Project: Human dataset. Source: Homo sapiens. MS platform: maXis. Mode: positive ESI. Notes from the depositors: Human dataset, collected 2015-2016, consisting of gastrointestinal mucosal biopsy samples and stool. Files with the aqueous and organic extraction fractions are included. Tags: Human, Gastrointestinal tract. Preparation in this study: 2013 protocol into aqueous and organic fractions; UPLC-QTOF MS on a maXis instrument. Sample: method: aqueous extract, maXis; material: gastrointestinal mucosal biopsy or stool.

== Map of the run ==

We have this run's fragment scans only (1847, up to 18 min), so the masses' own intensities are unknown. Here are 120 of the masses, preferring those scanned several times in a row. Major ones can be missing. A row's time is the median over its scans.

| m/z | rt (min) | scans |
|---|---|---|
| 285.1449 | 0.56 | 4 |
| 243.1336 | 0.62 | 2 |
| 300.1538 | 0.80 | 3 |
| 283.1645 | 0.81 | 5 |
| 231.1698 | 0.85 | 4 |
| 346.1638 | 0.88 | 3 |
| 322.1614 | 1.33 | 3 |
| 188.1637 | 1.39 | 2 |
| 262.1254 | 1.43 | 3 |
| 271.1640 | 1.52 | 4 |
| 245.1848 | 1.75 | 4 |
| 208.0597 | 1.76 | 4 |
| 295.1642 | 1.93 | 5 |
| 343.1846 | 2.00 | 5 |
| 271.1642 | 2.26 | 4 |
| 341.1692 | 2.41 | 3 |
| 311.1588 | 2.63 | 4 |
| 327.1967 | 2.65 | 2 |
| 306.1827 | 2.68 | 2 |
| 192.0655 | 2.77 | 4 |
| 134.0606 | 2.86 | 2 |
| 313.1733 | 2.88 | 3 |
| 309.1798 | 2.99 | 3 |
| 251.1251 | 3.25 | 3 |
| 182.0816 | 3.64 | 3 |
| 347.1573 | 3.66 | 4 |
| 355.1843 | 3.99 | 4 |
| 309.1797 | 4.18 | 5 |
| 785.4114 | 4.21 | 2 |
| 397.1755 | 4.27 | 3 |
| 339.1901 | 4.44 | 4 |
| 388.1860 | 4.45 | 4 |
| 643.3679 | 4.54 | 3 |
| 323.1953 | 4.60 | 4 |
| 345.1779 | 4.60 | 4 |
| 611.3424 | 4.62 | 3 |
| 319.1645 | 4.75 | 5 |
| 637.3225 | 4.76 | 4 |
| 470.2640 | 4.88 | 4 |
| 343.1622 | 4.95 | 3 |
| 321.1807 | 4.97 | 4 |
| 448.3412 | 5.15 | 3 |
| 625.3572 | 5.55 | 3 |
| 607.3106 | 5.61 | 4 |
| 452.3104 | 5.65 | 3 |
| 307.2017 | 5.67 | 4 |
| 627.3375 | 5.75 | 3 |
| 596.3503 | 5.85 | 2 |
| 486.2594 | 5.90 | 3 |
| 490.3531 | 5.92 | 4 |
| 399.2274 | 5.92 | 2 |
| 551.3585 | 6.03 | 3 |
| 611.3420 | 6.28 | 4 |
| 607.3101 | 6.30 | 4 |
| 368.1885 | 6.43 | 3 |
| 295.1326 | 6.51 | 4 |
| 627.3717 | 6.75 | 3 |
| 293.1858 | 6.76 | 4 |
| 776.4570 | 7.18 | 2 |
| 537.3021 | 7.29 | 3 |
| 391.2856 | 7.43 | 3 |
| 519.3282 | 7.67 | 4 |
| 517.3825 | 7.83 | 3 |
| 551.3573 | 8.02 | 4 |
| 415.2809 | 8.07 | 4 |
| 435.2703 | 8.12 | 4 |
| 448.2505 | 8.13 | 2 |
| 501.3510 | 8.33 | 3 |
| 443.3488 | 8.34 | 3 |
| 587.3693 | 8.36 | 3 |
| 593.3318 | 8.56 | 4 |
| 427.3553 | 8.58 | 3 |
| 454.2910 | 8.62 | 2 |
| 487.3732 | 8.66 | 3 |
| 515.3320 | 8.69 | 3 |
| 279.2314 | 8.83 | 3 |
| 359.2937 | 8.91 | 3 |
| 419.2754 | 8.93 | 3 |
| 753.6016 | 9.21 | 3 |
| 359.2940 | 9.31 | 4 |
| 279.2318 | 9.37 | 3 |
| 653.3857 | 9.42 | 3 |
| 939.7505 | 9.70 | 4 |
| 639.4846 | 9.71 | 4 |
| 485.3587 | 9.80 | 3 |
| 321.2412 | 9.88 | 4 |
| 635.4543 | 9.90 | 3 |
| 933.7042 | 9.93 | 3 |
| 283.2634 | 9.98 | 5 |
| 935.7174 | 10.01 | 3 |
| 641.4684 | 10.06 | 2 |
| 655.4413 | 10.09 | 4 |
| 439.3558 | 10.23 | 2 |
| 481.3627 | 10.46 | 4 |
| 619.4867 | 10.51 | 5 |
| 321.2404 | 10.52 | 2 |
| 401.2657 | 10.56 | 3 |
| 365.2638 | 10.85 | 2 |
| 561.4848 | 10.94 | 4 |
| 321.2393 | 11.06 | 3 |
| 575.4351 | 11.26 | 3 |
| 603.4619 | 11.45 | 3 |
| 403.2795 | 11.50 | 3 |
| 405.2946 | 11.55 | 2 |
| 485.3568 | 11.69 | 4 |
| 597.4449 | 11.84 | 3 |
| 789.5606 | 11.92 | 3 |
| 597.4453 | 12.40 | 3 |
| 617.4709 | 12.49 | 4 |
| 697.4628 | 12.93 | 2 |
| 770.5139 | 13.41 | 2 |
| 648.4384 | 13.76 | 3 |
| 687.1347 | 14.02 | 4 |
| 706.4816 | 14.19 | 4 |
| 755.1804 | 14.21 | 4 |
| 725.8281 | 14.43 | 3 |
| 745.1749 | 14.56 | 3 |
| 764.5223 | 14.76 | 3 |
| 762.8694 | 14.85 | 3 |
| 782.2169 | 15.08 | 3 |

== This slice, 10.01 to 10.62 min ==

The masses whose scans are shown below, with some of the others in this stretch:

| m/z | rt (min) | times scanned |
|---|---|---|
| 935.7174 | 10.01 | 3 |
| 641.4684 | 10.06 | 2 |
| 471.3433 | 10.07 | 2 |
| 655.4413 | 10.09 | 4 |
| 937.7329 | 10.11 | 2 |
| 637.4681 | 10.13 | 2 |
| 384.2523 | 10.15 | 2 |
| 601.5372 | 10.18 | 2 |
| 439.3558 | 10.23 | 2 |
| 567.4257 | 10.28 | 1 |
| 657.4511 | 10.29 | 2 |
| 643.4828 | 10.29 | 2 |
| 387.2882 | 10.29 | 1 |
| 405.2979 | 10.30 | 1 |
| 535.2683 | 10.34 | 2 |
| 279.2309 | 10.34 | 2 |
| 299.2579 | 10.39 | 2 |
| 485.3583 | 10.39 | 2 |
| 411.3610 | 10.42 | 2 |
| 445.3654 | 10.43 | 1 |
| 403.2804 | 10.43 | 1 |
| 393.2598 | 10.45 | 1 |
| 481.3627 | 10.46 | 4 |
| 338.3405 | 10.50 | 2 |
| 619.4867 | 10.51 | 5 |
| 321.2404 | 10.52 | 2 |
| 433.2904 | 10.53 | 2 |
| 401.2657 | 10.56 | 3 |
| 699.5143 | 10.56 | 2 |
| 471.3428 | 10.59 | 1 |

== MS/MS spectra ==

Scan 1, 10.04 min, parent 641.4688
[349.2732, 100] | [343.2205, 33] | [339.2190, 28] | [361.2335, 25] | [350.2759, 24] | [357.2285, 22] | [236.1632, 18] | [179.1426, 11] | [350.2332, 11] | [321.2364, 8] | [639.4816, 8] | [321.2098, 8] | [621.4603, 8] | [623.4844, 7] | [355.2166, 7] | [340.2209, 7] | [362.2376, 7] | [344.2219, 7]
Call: Tentative composition C38H66NaO6+.
Peak assignments:
- m/z 179.1426 C12H19O+
- m/z 339.2190 C19H31O5+
- m/z 357.2285 C19H33O6+
- m/z 361.2335 C20H34NaO4+

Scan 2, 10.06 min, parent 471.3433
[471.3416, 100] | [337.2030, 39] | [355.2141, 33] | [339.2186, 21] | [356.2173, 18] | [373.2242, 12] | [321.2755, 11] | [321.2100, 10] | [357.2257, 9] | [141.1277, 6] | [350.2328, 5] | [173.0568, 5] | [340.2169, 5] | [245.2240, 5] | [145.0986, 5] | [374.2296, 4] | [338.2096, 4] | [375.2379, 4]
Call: Tentative composition C28H48NaO4+. This ion alone may not settle the call. Much of the strong signal is not assigned to this ion.

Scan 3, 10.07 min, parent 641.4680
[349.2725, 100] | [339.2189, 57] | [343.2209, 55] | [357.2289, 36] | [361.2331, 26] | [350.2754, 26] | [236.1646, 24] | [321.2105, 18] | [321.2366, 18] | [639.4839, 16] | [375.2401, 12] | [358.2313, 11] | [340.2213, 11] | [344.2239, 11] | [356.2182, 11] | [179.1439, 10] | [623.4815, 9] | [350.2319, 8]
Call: Tentative composition C38H66NaO6+.
Peak assignments:
- m/z 179.1439 C12H19O+
- m/z 339.2189 C19H31O5+
- m/z 357.2289 C19H33O6+
- m/z 361.2331 C20H34NaO4+

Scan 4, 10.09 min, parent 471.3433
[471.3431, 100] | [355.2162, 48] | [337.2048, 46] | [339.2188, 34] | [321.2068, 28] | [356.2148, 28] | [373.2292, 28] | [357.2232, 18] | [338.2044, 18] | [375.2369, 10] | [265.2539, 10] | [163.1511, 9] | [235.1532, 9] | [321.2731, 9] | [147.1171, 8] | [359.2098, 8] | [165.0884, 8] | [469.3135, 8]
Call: Tentative composition C28H48NaO4+. This ion alone may not settle the call. Much of the strong signal is not assigned to this ion.

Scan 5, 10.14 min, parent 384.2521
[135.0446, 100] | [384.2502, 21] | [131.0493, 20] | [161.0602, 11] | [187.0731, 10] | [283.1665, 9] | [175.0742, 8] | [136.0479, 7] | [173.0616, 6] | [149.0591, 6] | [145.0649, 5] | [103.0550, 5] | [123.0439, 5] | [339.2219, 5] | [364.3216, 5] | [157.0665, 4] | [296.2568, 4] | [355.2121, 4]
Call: [M+H]+ of C24H33NO3. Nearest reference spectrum guineensine, CC(C)CNC(=O)C=CC=CCCCCCCC=Cc1ccc2c(c1)OCO2; the fit is partial, so an isomer is as likely. The spectrum does not place double bonds or branches. Belongs to Benzodioxoles.
Peak assignments:
- m/z 103.0550 C8H7+
- m/z 123.0439 C7H7O2+
- m/z 131.0493 C9H7O+
- m/z 135.0446 C8H7O2+
- m/z 145.0649 C10H9O+
- m/z 149.0591 C9H9O2+
- m/z 161.0602 C10H9O2+
- m/z 175.0742 C11H11O2+
- m/z 384.2502 precursor

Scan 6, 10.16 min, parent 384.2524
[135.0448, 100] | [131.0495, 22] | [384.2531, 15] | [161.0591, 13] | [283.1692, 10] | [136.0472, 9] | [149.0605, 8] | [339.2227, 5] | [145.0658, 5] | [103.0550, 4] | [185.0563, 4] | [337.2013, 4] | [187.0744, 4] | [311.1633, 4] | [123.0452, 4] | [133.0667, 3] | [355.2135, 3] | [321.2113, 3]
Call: C24H33NO3, [M+H]+: guineensine or an isomer (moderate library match). CC(C)CNC(=O)C=CC=CCCCCCCC=Cc1ccc2c(c1)OCO2 Chain isomers are possible. Class: Organoheterocyclic compounds > Benzodioxoles.
Peak assignments:
- m/z 103.0550 C8H7+
- m/z 123.0452 C7H7O2+
- m/z 131.0495 C9H7O+
- m/z 135.0448 C8H7O2+
- m/z 145.0658 C10H9O+
- m/z 149.0605 C9H9O2+
- m/z 161.0591 C10H9O2+
- m/z 187.0744 C12H11O2+
- m/z 283.1692 C19H23O2+
- m/z 311.1633 C20H23O3+
- m/z 384.2531 precursor

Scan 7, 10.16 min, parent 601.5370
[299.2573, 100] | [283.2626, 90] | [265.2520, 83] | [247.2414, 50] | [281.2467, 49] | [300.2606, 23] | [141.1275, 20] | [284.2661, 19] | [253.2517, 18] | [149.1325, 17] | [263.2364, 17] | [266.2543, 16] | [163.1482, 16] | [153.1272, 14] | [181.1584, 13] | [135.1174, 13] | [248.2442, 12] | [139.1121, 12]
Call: Tentative composition C36H73O6+. Likely class: Fatty Acyls.
Peak assignments:
- m/z 135.1174 C10H15+
- m/z 139.1121 C9H15O+
- m/z 141.1275 C9H17O+
- m/z 149.1325 C11H17+
- m/z 153.1272 C10H17O+
- m/z 163.1482 C12H19+
- m/z 181.1584 C12H21O+
- m/z 247.2414 C18H31+
- m/z 253.2517 C17H33O+
- m/z 263.2364 C18H31O+
- m/z 265.2520 C18H33O+
- m/z 281.2467 C18H33O2+
- m/z 283.2626 C18H35O2+
- m/z 299.2573 C18H35O3+

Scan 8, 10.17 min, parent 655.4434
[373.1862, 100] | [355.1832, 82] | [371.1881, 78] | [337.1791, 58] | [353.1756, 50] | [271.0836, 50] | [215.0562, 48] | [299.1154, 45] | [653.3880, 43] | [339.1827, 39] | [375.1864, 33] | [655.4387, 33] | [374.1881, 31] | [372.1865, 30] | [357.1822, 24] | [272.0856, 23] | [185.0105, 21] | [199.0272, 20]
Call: Ranked ion formulas (unconfirmed): C35H64N2O7P+, score 0.10.

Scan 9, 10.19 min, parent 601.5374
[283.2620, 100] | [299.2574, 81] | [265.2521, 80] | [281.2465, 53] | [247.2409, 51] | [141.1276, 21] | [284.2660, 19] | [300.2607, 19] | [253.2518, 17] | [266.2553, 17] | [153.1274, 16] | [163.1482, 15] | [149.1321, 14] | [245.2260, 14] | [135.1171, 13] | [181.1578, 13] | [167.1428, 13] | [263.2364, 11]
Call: Tentative composition C36H73O6+. Likely class: Fatty Acyls.
Peak assignments:
- m/z 135.1171 C10H15+
- m/z 141.1276 C9H17O+
- m/z 149.1321 C11H17+
- m/z 153.1274 C10H17O+
- m/z 163.1482 C12H19+
- m/z 167.1428 C11H19O+
- m/z 181.1578 C12H21O+
- m/z 245.2260 C18H29+
- m/z 247.2409 C18H31+
- m/z 253.2518 C17H33O+
- m/z 263.2364 C18H31O+
- m/z 265.2521 C18H33O+
- m/z 281.2465 C18H33O2+
- m/z 283.2620 C18H35O2+
- m/z 299.2574 C18H35O3+

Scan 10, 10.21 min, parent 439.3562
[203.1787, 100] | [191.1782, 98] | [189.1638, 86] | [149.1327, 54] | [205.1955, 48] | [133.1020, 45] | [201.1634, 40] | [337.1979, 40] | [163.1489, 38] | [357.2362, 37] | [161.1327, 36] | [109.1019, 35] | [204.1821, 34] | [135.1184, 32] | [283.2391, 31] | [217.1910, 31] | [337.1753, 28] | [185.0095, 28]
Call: Ion formula C30H47O2+; adduct and structure open. Likely class: Prenol lipids.
Peak assignments:
- m/z 109.1019 C8H13+
- m/z 133.1020 C10H13+
- m/z 149.1327 C11H17+
- m/z 161.1327 C12H17+
- m/z 163.1489 C12H19+
- m/z 189.1638 C14H21+
- m/z 191.1782 C14H23+
- m/z 201.1634 C15H21+
- m/z 203.1787 C15H23+
- m/z 205.1955 C15H25+

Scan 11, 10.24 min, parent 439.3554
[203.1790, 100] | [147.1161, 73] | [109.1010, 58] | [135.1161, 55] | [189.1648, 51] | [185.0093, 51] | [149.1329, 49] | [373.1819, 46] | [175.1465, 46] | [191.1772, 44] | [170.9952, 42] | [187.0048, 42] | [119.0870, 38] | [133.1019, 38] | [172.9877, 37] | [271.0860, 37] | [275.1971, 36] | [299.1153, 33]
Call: Ion formula C30H47O2+; adduct and structure open. Much of the strong signal is not assigned to this ion.

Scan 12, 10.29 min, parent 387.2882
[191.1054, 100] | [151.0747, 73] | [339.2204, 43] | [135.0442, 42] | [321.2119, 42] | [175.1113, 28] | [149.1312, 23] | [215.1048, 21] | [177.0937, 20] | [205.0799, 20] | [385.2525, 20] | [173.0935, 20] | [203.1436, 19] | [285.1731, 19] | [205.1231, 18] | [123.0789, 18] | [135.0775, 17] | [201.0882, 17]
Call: Tentative composition C25H39O3+. Much of the strong signal is not assigned to this ion.

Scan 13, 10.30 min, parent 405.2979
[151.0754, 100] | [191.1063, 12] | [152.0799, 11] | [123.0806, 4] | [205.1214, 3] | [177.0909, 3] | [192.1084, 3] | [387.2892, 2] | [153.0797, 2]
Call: Likely 11'-Carboxy-gamma-chromanol, Cc1c(O)cc2c(c1C)OC(C)(CCCC(C)CCCC(C)CCC(=O)O)CC2 or a close isomer (C25H40O4, [M+H]+). Likely class: Prenol lipids.
Peak assignments:
- m/z 151.0754 C9H11O2+
- m/z 191.1063 C12H15O2+

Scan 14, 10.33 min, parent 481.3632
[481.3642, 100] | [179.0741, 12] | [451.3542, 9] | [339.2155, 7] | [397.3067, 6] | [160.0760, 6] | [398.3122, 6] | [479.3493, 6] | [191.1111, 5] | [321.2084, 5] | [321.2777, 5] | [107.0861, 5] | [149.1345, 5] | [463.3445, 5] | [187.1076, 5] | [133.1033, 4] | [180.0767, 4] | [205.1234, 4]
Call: Precursor loses CH2O to 451.3542. Fragments with one fitting formula: 107.0861 C8H11+. Ranked ion formulas (unconfirmed): C27H49N2O5+, score 0.26.

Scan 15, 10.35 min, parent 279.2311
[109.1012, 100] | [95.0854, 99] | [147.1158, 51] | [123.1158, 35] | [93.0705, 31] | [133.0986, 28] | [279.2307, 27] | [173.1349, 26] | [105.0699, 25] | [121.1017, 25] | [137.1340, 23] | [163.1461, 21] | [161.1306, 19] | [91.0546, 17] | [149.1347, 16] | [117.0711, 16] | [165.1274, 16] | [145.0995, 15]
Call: Ion formula C18H31O2+; adduct and structure open.
Peak assignments:
- m/z 91.0546 C7H7+
- m/z 93.0705 C7H9+
- m/z 95.0854 C7H11+
- m/z 105.0699 C8H9+
- m/z 109.1012 C8H13+
- m/z 117.0711 C9H9+
- m/z 121.1017 C9H13+
- m/z 123.1158 C9H15+
- m/z 147.1158 C11H15+
- m/z 165.1274 C11H17O+
- m/z 279.2307 precursor

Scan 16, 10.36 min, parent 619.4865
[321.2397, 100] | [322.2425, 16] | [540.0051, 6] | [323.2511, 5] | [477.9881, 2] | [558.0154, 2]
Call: Tentative composition C36H68NaO6+.
Peak assignments:
- m/z 321.2397 C18H34NaO3+

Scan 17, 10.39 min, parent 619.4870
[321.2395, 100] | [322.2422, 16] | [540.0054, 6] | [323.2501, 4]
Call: Ion formula C36H68NaO6+; adduct and structure open.
Peak assignments:
- m/z 321.2395 C18H34NaO3+

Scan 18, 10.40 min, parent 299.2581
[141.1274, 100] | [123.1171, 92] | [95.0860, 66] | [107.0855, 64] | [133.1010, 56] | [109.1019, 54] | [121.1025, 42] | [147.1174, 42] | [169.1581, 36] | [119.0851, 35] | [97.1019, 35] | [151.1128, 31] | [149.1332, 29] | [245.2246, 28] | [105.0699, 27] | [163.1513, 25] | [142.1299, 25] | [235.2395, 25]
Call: Tentative composition C18H35O3+.
Peak assignments:
- m/z 95.0860 C7H11+
- m/z 97.1019 C7H13+
- m/z 105.0699 C8H9+
- m/z 107.0855 C8H11+
- m/z 109.1019 C8H13+
- m/z 119.0851 C9H11+
- m/z 121.1025 C9H13+
- m/z 123.1171 C9H15+
- m/z 133.1010 C10H13+
- m/z 141.1274 C9H17O+
- m/z 147.1174 C11H15+
- m/z 149.1332 C11H17+
- m/z 151.1128 C10H15O+
- m/z 169.1581 C11H21O+
- m/z 245.2246 C18H29+

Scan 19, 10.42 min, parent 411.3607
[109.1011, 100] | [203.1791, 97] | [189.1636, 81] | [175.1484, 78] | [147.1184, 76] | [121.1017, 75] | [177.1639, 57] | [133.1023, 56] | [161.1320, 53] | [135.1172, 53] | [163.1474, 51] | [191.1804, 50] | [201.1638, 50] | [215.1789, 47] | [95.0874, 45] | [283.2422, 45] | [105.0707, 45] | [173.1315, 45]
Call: Likely formula C29H46O ([M+H]+, ion C29H47O+).
Structure candidates for C29H46O [M+H]+, most likely first:
- CC1(C)CCC2CCC3(C)C(=CCC4C5(C)CCC(=O)C(C)(C)C5CCC43C)C2C1, p=0.26
- CC1CCC2(C)CCC3(C)C(=CCC4C5(C)CCC(=O)C(C)C5CCC43C)C2C1C, p=0.03
- something else, p=0.71
Peak assignments:
- m/z 105.0707 C8H9+
- m/z 109.1011 C8H13+
- m/z 121.1017 C9H13+
- m/z 133.1023 C10H13+
- m/z 135.1172 C10H15+
- m/z 161.1320 C12H17+
- m/z 163.1474 C12H19+
- m/z 173.1315 C13H17+
- m/z 175.1484 C13H19+
- m/z 177.1639 C13H21+
- m/z 189.1636 C14H21+
- m/z 191.1804 C14H23+
- m/z 201.1638 C15H21+
- m/z 203.1791 C15H23+
- m/z 215.1789 C16H23+
- m/z 283.2422 C21H31+

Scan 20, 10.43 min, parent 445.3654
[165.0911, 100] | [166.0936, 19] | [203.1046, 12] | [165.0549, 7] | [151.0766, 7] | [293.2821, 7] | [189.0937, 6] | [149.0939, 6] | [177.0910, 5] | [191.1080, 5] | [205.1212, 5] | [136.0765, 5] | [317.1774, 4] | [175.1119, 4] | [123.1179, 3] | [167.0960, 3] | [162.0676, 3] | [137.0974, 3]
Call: Ion formula C29H49O3+; adduct and structure open. Likely class: Prenol lipids.
Structure candidates for C29H48O3 [M+H]+, most likely first:
- Cc1c(C)c2c(c(C)c1O)CC(=O)C(C)(CCCC(C)CCCC(C)CCCC(C)C)O2, p=0.21
- Cc1c(C)c2c(c(C)c1O)CCC(C=O)(CCCC(C)CCCC(C)CCCC(C)C)O2 (in silico), p=0.03
- something else, p=0.76
Peak assignments:
- m/z 151.0766 C9H11O2+
- m/z 165.0549 C9H9O3+
- m/z 165.0911 C10H13O2+
- m/z 177.0910 C11H13O2+
- m/z 191.1080 C12H15O2+
- m/z 205.1212 C13H17O2+
- m/z 293.2821 C20H37O+

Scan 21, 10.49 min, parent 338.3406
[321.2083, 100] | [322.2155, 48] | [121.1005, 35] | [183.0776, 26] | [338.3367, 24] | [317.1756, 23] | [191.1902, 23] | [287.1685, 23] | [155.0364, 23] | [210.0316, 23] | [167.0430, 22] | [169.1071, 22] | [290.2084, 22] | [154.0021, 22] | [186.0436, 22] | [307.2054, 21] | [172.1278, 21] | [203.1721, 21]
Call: Tentative composition C22H44NO+. This scan alone may not settle the call. Much of the strong signal is not assigned to this ion.

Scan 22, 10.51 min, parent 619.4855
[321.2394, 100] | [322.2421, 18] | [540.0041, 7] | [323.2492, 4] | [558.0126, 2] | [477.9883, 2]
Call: Ion formula C36H68NaO6+; adduct and structure open.
Peak assignments:
- m/z 321.2394 C18H34NaO3+

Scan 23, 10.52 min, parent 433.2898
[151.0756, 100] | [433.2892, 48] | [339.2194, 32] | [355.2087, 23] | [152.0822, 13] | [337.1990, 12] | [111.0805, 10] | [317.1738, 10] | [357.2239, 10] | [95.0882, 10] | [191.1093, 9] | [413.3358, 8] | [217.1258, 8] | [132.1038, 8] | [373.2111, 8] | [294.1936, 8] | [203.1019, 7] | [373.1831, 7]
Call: Ranked ion formulas (unconfirmed): C21H41N2O7+, score 0.09.

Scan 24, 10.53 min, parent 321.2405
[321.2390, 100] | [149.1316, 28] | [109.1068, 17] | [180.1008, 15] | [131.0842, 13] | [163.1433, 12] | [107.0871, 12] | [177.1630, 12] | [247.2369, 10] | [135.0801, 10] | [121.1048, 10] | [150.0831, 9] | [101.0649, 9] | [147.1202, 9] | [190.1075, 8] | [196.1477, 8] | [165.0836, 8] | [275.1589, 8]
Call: Unknown.

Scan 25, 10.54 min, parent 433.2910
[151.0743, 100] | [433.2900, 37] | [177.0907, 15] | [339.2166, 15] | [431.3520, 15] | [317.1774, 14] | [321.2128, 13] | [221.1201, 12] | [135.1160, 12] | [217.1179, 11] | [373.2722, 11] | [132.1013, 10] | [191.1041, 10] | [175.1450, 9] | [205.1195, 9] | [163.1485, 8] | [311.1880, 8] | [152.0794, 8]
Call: Precursor loses C2H4O2 to 373.2722. Fragments with one fitting formula: 163.1485 C12H19+.

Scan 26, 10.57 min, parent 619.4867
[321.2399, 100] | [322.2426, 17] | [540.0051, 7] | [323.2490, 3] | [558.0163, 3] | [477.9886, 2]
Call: Ion formula C36H68NaO6+; adduct and structure open.
Peak assignments:
- m/z 321.2399 C18H34NaO3+

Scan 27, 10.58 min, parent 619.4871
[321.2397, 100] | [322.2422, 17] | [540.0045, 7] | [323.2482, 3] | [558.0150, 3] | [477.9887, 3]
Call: Ion formula C36H68NaO6+; adduct and structure open.
Peak assignments:
- m/z 321.2397 C18H34NaO3+

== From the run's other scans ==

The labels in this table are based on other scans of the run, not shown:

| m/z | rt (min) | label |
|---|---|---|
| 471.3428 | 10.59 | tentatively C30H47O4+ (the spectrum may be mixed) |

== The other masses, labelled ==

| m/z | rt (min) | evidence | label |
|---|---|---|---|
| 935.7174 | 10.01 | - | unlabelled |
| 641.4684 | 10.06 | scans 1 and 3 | tentatively C38H66NaO6+ |
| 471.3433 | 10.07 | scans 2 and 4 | tentatively C28H48NaO4+ (the spectrum may be mixed) |
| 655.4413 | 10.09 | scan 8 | unlabelled |
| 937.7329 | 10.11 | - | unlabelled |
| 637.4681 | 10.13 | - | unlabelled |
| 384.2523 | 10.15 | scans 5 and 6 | tentatively guineensine or an isomer, C24H33NO3 [M+H]+ |
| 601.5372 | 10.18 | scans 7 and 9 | tentatively C36H73O6+ |
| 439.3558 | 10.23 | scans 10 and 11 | C30H47O2+ |
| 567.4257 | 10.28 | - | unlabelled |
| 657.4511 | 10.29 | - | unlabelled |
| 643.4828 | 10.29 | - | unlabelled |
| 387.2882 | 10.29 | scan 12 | tentatively C25H39O3+ (the spectrum may be mixed) |
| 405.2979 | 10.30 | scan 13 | likely 11'-Carboxy-gamma-chromanol or an isomer, C25H40O4 [M+H]+ |
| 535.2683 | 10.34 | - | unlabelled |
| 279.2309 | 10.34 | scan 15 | C18H31O2+ |
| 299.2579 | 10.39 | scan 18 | tentatively C18H35O3+ |
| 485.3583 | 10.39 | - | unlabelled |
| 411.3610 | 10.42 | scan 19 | probably C29H46O [M+H]+ |
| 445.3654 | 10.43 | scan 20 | C29H49O3+ |
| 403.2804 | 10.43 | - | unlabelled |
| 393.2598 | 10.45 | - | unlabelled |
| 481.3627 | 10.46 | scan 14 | unlabelled |
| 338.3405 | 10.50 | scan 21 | tentatively C22H44NO+ (the spectrum may be mixed) |
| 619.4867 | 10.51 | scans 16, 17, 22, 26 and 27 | tentatively C36H68NaO6+ |
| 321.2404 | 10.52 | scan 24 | unlabelled |
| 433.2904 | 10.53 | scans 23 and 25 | unlabelled |
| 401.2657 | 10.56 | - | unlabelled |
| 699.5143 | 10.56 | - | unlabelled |